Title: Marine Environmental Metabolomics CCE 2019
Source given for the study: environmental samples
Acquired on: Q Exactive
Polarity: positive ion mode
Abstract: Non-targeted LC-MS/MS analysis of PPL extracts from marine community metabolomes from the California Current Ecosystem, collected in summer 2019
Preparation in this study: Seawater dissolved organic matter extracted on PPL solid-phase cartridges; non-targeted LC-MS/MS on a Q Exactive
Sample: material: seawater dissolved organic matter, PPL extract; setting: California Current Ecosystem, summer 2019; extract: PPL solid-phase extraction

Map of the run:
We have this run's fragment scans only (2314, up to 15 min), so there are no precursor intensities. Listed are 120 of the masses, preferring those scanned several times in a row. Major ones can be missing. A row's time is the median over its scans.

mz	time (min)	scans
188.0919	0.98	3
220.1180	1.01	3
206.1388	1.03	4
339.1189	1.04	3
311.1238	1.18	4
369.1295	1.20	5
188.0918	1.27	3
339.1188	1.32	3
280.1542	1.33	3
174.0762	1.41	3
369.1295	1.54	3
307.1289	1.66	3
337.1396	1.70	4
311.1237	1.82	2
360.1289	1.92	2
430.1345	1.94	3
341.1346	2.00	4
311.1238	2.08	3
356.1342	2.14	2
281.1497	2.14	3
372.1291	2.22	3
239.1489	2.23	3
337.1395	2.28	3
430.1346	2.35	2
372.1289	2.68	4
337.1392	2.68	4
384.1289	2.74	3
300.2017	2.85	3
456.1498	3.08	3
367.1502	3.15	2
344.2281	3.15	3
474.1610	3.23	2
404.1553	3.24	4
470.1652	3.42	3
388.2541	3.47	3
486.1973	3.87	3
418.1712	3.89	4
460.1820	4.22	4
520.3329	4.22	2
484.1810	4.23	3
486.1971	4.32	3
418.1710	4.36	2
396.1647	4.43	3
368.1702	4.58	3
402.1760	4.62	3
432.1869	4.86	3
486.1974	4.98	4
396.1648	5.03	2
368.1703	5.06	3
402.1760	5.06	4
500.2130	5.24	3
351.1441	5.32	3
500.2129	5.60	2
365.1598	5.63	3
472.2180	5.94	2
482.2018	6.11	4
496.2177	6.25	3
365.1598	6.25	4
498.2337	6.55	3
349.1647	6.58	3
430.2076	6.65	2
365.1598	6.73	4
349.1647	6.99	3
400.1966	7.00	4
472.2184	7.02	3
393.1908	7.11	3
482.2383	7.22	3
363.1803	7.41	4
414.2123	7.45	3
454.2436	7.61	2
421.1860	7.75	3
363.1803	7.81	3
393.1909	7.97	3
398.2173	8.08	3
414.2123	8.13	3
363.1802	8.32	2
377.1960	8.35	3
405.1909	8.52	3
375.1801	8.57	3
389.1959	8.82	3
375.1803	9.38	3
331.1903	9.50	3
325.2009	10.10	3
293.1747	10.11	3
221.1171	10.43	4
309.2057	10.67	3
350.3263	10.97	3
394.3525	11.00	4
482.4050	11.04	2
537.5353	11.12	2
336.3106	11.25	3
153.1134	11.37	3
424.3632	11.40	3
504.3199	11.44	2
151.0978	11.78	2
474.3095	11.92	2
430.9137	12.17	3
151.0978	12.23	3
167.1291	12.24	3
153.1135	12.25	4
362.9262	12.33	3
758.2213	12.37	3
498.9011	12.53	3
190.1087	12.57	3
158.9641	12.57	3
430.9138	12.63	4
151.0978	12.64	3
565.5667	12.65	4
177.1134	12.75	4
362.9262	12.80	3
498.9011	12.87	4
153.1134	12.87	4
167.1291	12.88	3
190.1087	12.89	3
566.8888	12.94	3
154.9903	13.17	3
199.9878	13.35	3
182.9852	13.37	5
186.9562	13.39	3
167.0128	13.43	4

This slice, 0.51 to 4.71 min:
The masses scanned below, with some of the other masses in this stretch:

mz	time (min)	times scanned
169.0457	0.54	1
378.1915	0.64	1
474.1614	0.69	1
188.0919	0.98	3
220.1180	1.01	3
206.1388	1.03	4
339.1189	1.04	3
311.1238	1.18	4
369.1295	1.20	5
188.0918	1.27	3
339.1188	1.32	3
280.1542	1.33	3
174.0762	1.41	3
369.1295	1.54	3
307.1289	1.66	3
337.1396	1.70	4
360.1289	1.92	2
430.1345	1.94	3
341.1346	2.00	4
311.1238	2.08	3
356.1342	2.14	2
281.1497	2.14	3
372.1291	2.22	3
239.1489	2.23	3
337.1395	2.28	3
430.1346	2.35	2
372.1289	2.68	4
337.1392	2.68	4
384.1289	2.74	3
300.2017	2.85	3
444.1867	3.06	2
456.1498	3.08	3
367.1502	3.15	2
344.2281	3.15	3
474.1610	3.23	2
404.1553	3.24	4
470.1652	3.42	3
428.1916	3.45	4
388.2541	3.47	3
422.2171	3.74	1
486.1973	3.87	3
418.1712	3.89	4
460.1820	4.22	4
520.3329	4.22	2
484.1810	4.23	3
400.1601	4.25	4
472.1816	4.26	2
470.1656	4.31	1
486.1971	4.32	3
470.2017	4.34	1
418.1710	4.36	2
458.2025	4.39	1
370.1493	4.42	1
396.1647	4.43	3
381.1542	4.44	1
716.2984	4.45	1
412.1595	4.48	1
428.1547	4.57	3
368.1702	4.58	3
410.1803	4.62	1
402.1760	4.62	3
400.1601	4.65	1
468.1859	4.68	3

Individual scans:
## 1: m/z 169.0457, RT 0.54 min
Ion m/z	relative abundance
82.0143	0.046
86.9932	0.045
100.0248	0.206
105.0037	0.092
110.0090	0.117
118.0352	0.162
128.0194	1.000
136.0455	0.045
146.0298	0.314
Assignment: Reads as magnesium adduct ion (MgC5H9N2O3+).

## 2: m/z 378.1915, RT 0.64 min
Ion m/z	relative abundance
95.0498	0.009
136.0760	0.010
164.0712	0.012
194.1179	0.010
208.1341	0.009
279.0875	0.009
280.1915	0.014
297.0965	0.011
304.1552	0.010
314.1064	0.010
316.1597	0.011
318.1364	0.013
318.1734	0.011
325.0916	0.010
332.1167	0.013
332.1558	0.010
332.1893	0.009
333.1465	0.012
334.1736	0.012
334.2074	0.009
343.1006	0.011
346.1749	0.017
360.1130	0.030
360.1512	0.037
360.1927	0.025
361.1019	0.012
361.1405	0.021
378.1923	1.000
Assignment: By mass alone: 136.0760 C8H10NO+, 95.0498 C6H7O+. Commonly read as 136.0760 (tyrosine immonium), though other structures fit. No formula scored well. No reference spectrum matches.

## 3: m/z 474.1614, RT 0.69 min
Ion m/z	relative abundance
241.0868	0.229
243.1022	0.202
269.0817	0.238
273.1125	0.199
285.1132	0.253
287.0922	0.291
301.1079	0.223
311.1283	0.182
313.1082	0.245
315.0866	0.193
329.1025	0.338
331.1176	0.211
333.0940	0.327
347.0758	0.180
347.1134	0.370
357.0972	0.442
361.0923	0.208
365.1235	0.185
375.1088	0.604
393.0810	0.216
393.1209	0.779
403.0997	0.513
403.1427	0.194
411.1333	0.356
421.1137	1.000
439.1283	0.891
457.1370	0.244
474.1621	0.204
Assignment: Ion C20H28NO12+, likely [M+NH4]+ of C20H24O12; structure open.
Peak formulas, by exact mass:
- 474.1621 = precursor
- 457.1370 = C20H25O12+
- 421.1137 = C20H21O10+
- 375.1088 = C19H19O8+
- 365.1235 = C18H21O8+
- 361.0923 = C18H17O8+
- 357.0972 = C19H17O7+
- 347.1134 = C18H19O7+
- 329.1025 = C18H17O6+
- 315.0866 = C17H15O6+
- 313.1082 = C18H17O5+
- 311.1283 = C19H19O4+
- 301.1079 = C17H17O5+
- 285.1132 = C17H17O4+
- 273.1125 = C16H17O4+
- 243.1022 = C15H15O3+
- 241.0868 = C15H13O3+

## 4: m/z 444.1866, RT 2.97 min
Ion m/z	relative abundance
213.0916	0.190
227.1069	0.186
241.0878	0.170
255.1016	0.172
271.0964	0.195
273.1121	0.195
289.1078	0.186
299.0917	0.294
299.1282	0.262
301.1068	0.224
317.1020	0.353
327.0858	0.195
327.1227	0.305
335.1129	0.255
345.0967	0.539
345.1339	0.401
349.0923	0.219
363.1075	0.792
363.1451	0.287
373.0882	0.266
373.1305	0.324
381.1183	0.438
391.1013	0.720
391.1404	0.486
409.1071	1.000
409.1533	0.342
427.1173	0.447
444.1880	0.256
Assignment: Ion C20H30NO10+, likely [M+NH4]+ of C20H26O10; structure open.

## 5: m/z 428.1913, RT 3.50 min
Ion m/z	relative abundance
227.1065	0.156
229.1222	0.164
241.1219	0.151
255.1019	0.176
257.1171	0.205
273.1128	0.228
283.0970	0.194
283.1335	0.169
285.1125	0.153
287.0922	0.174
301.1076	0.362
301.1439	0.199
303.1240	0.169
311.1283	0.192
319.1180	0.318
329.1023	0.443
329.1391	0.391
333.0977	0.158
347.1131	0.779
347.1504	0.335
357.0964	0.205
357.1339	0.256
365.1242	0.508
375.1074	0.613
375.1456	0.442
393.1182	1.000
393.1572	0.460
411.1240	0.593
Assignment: Ion C20H30NO9+, likely [M+NH4]+ of C20H26O9; structure open.
Peak formulas, by exact mass:
- 375.1456 = C20H23O7+
- 365.1242 = C18H21O8+
- 357.1339 = C20H21O6+
- 347.1504 = C19H23O6+
- 347.1131 = C18H19O7+
- 333.0977 = C17H17O7+
- 329.1391 = C19H21O5+
- 329.1023 = C18H17O6+
- 319.1180 = C17H19O6+
- 311.1283 = C19H19O4+
- 303.1240 = C17H19O5+
- 301.1439 = C18H21O4+
- 301.1076 = C17H17O5+
- 285.1125 = C17H17O4+
- 283.1335 = C18H19O3+
- 283.0970 = C17H15O4+
- 229.1222 = C15H17O2+
- 227.1065 = C15H15O2+

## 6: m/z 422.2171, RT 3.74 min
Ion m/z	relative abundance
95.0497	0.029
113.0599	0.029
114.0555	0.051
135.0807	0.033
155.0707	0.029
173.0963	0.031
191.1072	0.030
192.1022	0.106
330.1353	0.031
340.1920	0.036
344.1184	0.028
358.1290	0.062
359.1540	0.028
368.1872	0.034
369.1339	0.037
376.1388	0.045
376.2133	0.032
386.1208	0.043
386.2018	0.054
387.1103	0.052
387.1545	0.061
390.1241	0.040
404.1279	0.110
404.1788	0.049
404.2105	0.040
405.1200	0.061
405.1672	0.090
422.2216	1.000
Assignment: Losses from the precursor: CH2O2 to 376.2133, 3 H2O to 368.1872. By mass alone: 173.0963 C12H13O+, 155.0707 C8H11O3+, 135.0807 C9H11O+, 114.0555 C5H8NO2+, 113.0599 C6H9O2+, 95.0497 C6H7O+. No formula scored well. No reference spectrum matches.

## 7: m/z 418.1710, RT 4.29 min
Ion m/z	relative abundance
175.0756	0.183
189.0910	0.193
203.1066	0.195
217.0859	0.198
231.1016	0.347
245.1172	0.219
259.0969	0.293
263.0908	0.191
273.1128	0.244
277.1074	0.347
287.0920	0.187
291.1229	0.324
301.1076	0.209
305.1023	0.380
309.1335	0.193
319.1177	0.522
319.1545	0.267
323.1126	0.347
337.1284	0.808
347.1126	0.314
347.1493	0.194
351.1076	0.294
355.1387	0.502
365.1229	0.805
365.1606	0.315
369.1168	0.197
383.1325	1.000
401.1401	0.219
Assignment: Ion C18H28NO10+, likely [M+NH4]+ of C18H24O10; structure open.
Peak formulas, by exact mass:
- 351.1076 = C17H19O8+
- 337.1284 = C17H21O7+
- 323.1126 = C16H19O7+
- 319.1177 = C17H19O6+
- 309.1335 = C16H21O6+
- 305.1023 = C16H17O6+
- 301.1076 = C17H17O5+
- 291.1229 = C16H19O5+
- 287.0920 = C16H15O5+
- 277.1074 = C15H17O5+
- 273.1128 = C16H17O4+
- 259.0969 = C15H15O4+
- 245.1172 = C15H17O3+
- 217.0859 = C13H13O3+
- 203.1066 = C13H15O2+
- 189.0910 = C12H13O2+
- 175.0756 = C11H11O2+

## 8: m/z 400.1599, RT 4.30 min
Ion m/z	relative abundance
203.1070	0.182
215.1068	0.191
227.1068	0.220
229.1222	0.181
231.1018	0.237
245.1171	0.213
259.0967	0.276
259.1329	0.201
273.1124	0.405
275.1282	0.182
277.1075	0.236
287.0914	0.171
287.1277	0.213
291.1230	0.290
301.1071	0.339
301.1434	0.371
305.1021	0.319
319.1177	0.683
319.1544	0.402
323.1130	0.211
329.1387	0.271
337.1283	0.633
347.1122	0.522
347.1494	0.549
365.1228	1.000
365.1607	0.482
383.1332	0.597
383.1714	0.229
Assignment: Ion C18H26NO9+, likely [M+NH4]+ of C18H22O9; structure open.

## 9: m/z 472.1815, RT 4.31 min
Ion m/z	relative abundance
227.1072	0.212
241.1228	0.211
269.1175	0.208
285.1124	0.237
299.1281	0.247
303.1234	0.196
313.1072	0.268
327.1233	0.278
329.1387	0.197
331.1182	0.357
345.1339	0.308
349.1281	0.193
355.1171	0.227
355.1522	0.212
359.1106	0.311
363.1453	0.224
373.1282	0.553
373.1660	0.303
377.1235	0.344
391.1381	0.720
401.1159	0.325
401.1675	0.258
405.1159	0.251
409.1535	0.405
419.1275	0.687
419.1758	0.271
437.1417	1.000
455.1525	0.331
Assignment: The ion is C21H30NO11+. This scan alone may not settle the call.

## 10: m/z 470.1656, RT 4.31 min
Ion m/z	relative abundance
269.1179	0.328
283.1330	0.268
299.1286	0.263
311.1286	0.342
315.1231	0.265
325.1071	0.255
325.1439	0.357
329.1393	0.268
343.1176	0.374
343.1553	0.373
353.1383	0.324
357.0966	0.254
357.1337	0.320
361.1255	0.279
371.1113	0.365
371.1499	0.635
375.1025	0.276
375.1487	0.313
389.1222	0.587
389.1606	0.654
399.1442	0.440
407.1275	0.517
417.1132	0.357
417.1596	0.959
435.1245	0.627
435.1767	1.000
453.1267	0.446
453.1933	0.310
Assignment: Tentative composition C21H28NO11+. This ion alone may not settle the call.

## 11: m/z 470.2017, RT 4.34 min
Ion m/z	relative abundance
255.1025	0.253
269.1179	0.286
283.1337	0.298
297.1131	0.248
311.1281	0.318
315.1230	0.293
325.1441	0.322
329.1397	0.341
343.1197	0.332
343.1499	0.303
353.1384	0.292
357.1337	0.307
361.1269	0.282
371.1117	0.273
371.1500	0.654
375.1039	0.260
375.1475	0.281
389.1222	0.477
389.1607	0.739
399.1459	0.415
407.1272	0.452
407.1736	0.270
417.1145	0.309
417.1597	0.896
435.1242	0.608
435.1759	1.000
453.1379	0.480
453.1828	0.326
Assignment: Ion C22H32NO10+, likely [M+NH4]+ of C22H28O10; structure open.

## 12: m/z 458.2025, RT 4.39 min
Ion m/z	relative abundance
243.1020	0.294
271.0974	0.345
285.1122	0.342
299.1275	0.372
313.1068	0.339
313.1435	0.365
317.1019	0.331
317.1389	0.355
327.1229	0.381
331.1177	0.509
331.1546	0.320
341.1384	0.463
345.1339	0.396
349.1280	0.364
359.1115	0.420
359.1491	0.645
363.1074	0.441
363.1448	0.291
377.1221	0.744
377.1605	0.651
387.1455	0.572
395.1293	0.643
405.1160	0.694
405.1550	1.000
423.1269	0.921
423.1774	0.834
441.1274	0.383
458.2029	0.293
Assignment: Ion C21H32NO10+, likely [M+NH4]+ of C21H28O10; structure open.

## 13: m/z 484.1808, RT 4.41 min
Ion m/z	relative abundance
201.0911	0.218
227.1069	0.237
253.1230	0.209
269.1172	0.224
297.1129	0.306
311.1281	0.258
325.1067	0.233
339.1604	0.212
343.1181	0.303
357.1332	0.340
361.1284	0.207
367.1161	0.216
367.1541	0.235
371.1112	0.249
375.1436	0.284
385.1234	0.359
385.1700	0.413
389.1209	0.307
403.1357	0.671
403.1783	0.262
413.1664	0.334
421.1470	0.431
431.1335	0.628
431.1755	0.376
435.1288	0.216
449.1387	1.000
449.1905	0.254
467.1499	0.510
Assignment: Ion C22H30NO11+, likely [M+NH4]+ of C22H26O11; structure open.

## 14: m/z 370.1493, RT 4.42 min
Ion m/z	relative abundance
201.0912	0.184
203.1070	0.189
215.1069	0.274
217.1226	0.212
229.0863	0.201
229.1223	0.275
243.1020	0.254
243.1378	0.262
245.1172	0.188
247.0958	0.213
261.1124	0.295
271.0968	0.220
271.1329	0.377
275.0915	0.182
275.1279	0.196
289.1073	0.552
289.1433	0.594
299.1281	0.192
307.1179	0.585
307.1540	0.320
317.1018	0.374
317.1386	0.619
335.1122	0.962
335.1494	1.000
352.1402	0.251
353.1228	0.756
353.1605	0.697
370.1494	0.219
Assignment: The ion is C17H24NO8+.

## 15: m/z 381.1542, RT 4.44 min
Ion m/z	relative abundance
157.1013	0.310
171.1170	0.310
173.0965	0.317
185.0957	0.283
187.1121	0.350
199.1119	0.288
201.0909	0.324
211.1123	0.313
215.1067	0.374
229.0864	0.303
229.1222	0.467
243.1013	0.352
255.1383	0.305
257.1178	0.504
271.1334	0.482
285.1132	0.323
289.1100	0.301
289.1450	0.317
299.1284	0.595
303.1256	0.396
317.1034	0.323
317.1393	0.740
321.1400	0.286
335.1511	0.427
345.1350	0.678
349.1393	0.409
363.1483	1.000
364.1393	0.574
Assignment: Losses from the precursor: 2 H2O to 345.1350, CH2O2 + H2O to 317.1393, C6H12O6 to 201.0909. By mass alone: 171.1170 C13H15+, 157.1013 C12H13+. No formula scored well. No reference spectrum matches.

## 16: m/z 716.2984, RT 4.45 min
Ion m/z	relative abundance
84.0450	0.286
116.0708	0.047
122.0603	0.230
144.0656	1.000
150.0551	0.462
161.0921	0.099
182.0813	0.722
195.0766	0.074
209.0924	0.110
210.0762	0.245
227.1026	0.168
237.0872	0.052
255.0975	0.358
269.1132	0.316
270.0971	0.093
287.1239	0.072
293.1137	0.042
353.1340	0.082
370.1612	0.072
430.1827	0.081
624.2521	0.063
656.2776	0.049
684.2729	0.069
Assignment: Tentative composition C30H46N5O15+.
Peak formulas, by exact mass:
- 684.2729 = C29H42N5O14+
- 624.2521 = C27H38N5O12+
- 430.1827 = C18H28N3O9+
- 293.1137 = C14H17N2O5+
- 287.1239 = C12H19N2O6+
- 269.1132 = C12H17N2O5+
- 237.0872 = C11H13N2O4+
- 227.1026 = C10H15N2O4+
- 210.0762 = C10H12NO4+
- 209.0924 = C10H13N2O3+
- 195.0766 = C9H11N2O3+
- 182.0813 = C9H12NO3+
- 161.0921 = C6H13N2O3+
- 150.0551 = C8H8NO2+
- 144.0656 = C6H10NO3+
- 122.0603 = C7H8NO+
- 116.0708 = C5H10NO2+
- 84.0450 = C4H6NO+

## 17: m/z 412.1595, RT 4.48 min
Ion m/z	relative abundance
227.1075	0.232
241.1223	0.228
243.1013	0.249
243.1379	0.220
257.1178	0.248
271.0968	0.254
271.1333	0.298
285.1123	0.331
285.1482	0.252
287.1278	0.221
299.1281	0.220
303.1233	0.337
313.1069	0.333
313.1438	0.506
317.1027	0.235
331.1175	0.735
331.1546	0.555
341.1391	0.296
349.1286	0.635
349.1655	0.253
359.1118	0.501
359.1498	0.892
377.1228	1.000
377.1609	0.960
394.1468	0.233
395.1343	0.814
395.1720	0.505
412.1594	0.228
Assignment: Ion C19H26NO9+, likely [M+NH4]+ of C19H22O9; structure open.

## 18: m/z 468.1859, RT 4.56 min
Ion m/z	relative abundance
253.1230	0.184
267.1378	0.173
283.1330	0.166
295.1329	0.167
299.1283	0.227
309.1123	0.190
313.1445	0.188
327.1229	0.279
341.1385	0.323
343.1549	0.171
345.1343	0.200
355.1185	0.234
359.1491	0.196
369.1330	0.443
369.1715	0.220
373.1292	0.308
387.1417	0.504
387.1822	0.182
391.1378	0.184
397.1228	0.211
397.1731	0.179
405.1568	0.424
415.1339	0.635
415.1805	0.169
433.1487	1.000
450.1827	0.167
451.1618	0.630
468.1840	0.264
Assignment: Tentative composition C22H30NO10+.

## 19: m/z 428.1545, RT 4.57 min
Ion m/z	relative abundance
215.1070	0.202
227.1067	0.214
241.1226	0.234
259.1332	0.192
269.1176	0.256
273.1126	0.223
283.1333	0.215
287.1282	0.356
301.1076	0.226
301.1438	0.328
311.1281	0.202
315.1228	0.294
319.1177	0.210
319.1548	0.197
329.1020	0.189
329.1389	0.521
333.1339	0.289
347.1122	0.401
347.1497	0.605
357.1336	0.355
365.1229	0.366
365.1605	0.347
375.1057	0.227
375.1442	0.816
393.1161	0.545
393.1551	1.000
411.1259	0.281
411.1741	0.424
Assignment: Ion C19H26NO10+, likely [M+NH4]+ of C19H22O10; structure open.

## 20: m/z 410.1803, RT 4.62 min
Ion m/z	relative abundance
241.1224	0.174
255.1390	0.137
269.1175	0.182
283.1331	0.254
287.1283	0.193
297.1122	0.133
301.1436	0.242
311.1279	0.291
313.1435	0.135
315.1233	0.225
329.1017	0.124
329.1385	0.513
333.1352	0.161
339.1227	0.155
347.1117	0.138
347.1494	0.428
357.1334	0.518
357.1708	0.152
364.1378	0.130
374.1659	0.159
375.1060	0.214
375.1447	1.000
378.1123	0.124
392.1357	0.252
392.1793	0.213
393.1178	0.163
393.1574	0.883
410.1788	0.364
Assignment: Ion C20H28NO8+, likely [M+NH4]+ of C20H24O8; structure open.
Peak formulas, by exact mass:
- 410.1788 = precursor
- 375.1447 = C20H23O7+
- 357.1334 = C20H21O6+
- 347.1494 = C19H23O6+
- 333.1352 = C18H21O6+
- 329.1385 = C19H21O5+
- 315.1233 = C18H19O5+
- 311.1279 = C19H19O4+
- 301.1436 = C18H21O4+
- 297.1122 = C18H17O4+
- 287.1283 = C17H19O4+
- 283.1331 = C18H19O3+
- 269.1175 = C17H17O3+
- 255.1390 = C17H19O2+
- 241.1224 = C16H17O2+

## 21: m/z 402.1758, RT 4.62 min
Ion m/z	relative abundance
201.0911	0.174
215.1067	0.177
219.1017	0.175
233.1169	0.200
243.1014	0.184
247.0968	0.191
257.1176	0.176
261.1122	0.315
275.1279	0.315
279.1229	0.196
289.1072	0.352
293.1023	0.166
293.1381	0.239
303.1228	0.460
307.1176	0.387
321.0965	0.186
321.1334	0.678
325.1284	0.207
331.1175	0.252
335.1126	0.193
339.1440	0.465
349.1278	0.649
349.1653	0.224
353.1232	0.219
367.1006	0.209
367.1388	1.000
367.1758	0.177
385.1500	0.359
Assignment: Ion C18H28NO9+, likely [M+NH4]+ of C18H24O9; structure open.
Peak formulas, by exact mass:
- 385.1500 = C18H25O9+
- 353.1232 = C17H21O8+
- 339.1440 = C17H23O7+
- 325.1284 = C16H21O7+
- 321.1334 = C17H21O6+
- 303.1228 = C17H19O5+
- 293.1023 = C15H17O6+
- 289.1072 = C16H17O5+
- 279.1229 = C15H19O5+
- 275.1279 = C16H19O4+
- 261.1122 = C15H17O4+
- 257.1176 = C16H17O3+
- 219.1017 = C13H15O3+
- 215.1067 = C14H15O2+
- 201.0911 = C13H13O2+

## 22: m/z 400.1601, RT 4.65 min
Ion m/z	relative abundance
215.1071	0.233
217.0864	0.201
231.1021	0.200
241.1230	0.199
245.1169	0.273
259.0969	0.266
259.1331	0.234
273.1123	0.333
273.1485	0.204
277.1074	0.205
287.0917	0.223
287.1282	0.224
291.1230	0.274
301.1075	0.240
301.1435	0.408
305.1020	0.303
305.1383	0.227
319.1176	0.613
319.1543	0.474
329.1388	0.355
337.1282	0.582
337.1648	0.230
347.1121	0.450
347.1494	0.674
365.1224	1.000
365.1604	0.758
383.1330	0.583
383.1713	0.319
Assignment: Ion C18H26NO9+, likely [M+NH4]+ of C18H22O9; structure open.

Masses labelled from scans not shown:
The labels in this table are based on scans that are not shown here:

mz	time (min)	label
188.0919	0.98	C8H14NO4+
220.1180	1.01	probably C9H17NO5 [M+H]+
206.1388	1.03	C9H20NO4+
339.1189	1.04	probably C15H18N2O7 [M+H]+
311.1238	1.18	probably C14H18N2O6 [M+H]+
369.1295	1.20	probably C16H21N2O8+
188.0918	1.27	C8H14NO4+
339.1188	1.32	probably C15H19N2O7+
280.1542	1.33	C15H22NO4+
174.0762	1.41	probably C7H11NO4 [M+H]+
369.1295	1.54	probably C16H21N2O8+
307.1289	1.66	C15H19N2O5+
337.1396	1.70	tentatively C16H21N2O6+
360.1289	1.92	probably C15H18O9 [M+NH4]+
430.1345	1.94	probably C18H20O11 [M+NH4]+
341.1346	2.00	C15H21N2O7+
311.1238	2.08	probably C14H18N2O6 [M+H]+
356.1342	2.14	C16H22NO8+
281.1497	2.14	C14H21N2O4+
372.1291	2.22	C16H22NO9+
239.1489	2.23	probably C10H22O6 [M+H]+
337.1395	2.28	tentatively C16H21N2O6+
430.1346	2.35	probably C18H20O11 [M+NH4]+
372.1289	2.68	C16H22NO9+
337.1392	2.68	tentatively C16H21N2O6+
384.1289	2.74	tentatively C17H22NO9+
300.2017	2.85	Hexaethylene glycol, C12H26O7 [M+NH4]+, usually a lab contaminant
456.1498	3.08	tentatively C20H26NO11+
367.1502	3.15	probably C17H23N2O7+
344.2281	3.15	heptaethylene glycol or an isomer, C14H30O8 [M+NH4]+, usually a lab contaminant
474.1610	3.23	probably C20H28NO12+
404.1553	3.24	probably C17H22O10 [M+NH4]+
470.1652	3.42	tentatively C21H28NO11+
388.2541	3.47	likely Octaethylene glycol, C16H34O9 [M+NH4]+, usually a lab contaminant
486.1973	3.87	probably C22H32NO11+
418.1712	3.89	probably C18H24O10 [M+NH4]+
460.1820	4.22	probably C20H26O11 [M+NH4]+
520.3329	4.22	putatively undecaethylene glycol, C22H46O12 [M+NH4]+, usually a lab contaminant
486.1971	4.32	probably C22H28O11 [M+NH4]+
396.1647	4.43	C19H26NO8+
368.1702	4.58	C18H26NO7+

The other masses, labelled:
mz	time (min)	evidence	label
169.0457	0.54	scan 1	probably a magnesium adduct ion
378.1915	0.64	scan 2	unlabelled
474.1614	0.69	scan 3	probably C20H24O12 [M+NH4]+
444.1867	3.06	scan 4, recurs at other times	probably C20H26O10 [M+NH4]+ (perhaps background, or a peak's tail)
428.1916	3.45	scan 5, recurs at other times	probably C20H26O9 [M+NH4]+ (perhaps background, or a peak's tail)
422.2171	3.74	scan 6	unlabelled
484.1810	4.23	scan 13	probably C22H26O11 [M+NH4]+
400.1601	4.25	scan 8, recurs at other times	probably C18H22O9 [M+NH4]+ (perhaps background, or a peak's tail)
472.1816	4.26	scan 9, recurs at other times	probably C21H30NO11+ (perhaps background, or a peak's tail)
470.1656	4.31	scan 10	tentatively C21H28NO11+
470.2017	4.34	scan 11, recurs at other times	probably C22H28O10 [M+NH4]+ (perhaps background, or a peak's tail)
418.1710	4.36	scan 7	probably C18H24O10 [M+NH4]+
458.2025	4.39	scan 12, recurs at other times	probably C21H28O10 [M+NH4]+ (perhaps background, or a peak's tail)
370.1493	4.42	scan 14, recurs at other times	probably C17H24NO8+ (perhaps background, or a peak's tail)
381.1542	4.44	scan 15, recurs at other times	unlabelled (perhaps background, or a peak's tail)
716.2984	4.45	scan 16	tentatively C30H46N5O15+
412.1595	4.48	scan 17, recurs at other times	probably C19H22O9 [M+NH4]+ (perhaps background, or a peak's tail)
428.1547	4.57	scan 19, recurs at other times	probably C19H22O10 [M+NH4]+ (perhaps background, or a peak's tail)
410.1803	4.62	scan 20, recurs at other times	probably C20H24O8 [M+NH4]+ (perhaps background, or a peak's tail)
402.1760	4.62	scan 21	probably C18H24O9 [M+NH4]+
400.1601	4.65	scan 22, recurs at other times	probably C18H22O9 [M+NH4]+ (perhaps background, or a peak's tail)
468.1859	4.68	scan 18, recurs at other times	tentatively C22H30NO10+ (perhaps background, or a peak's tail)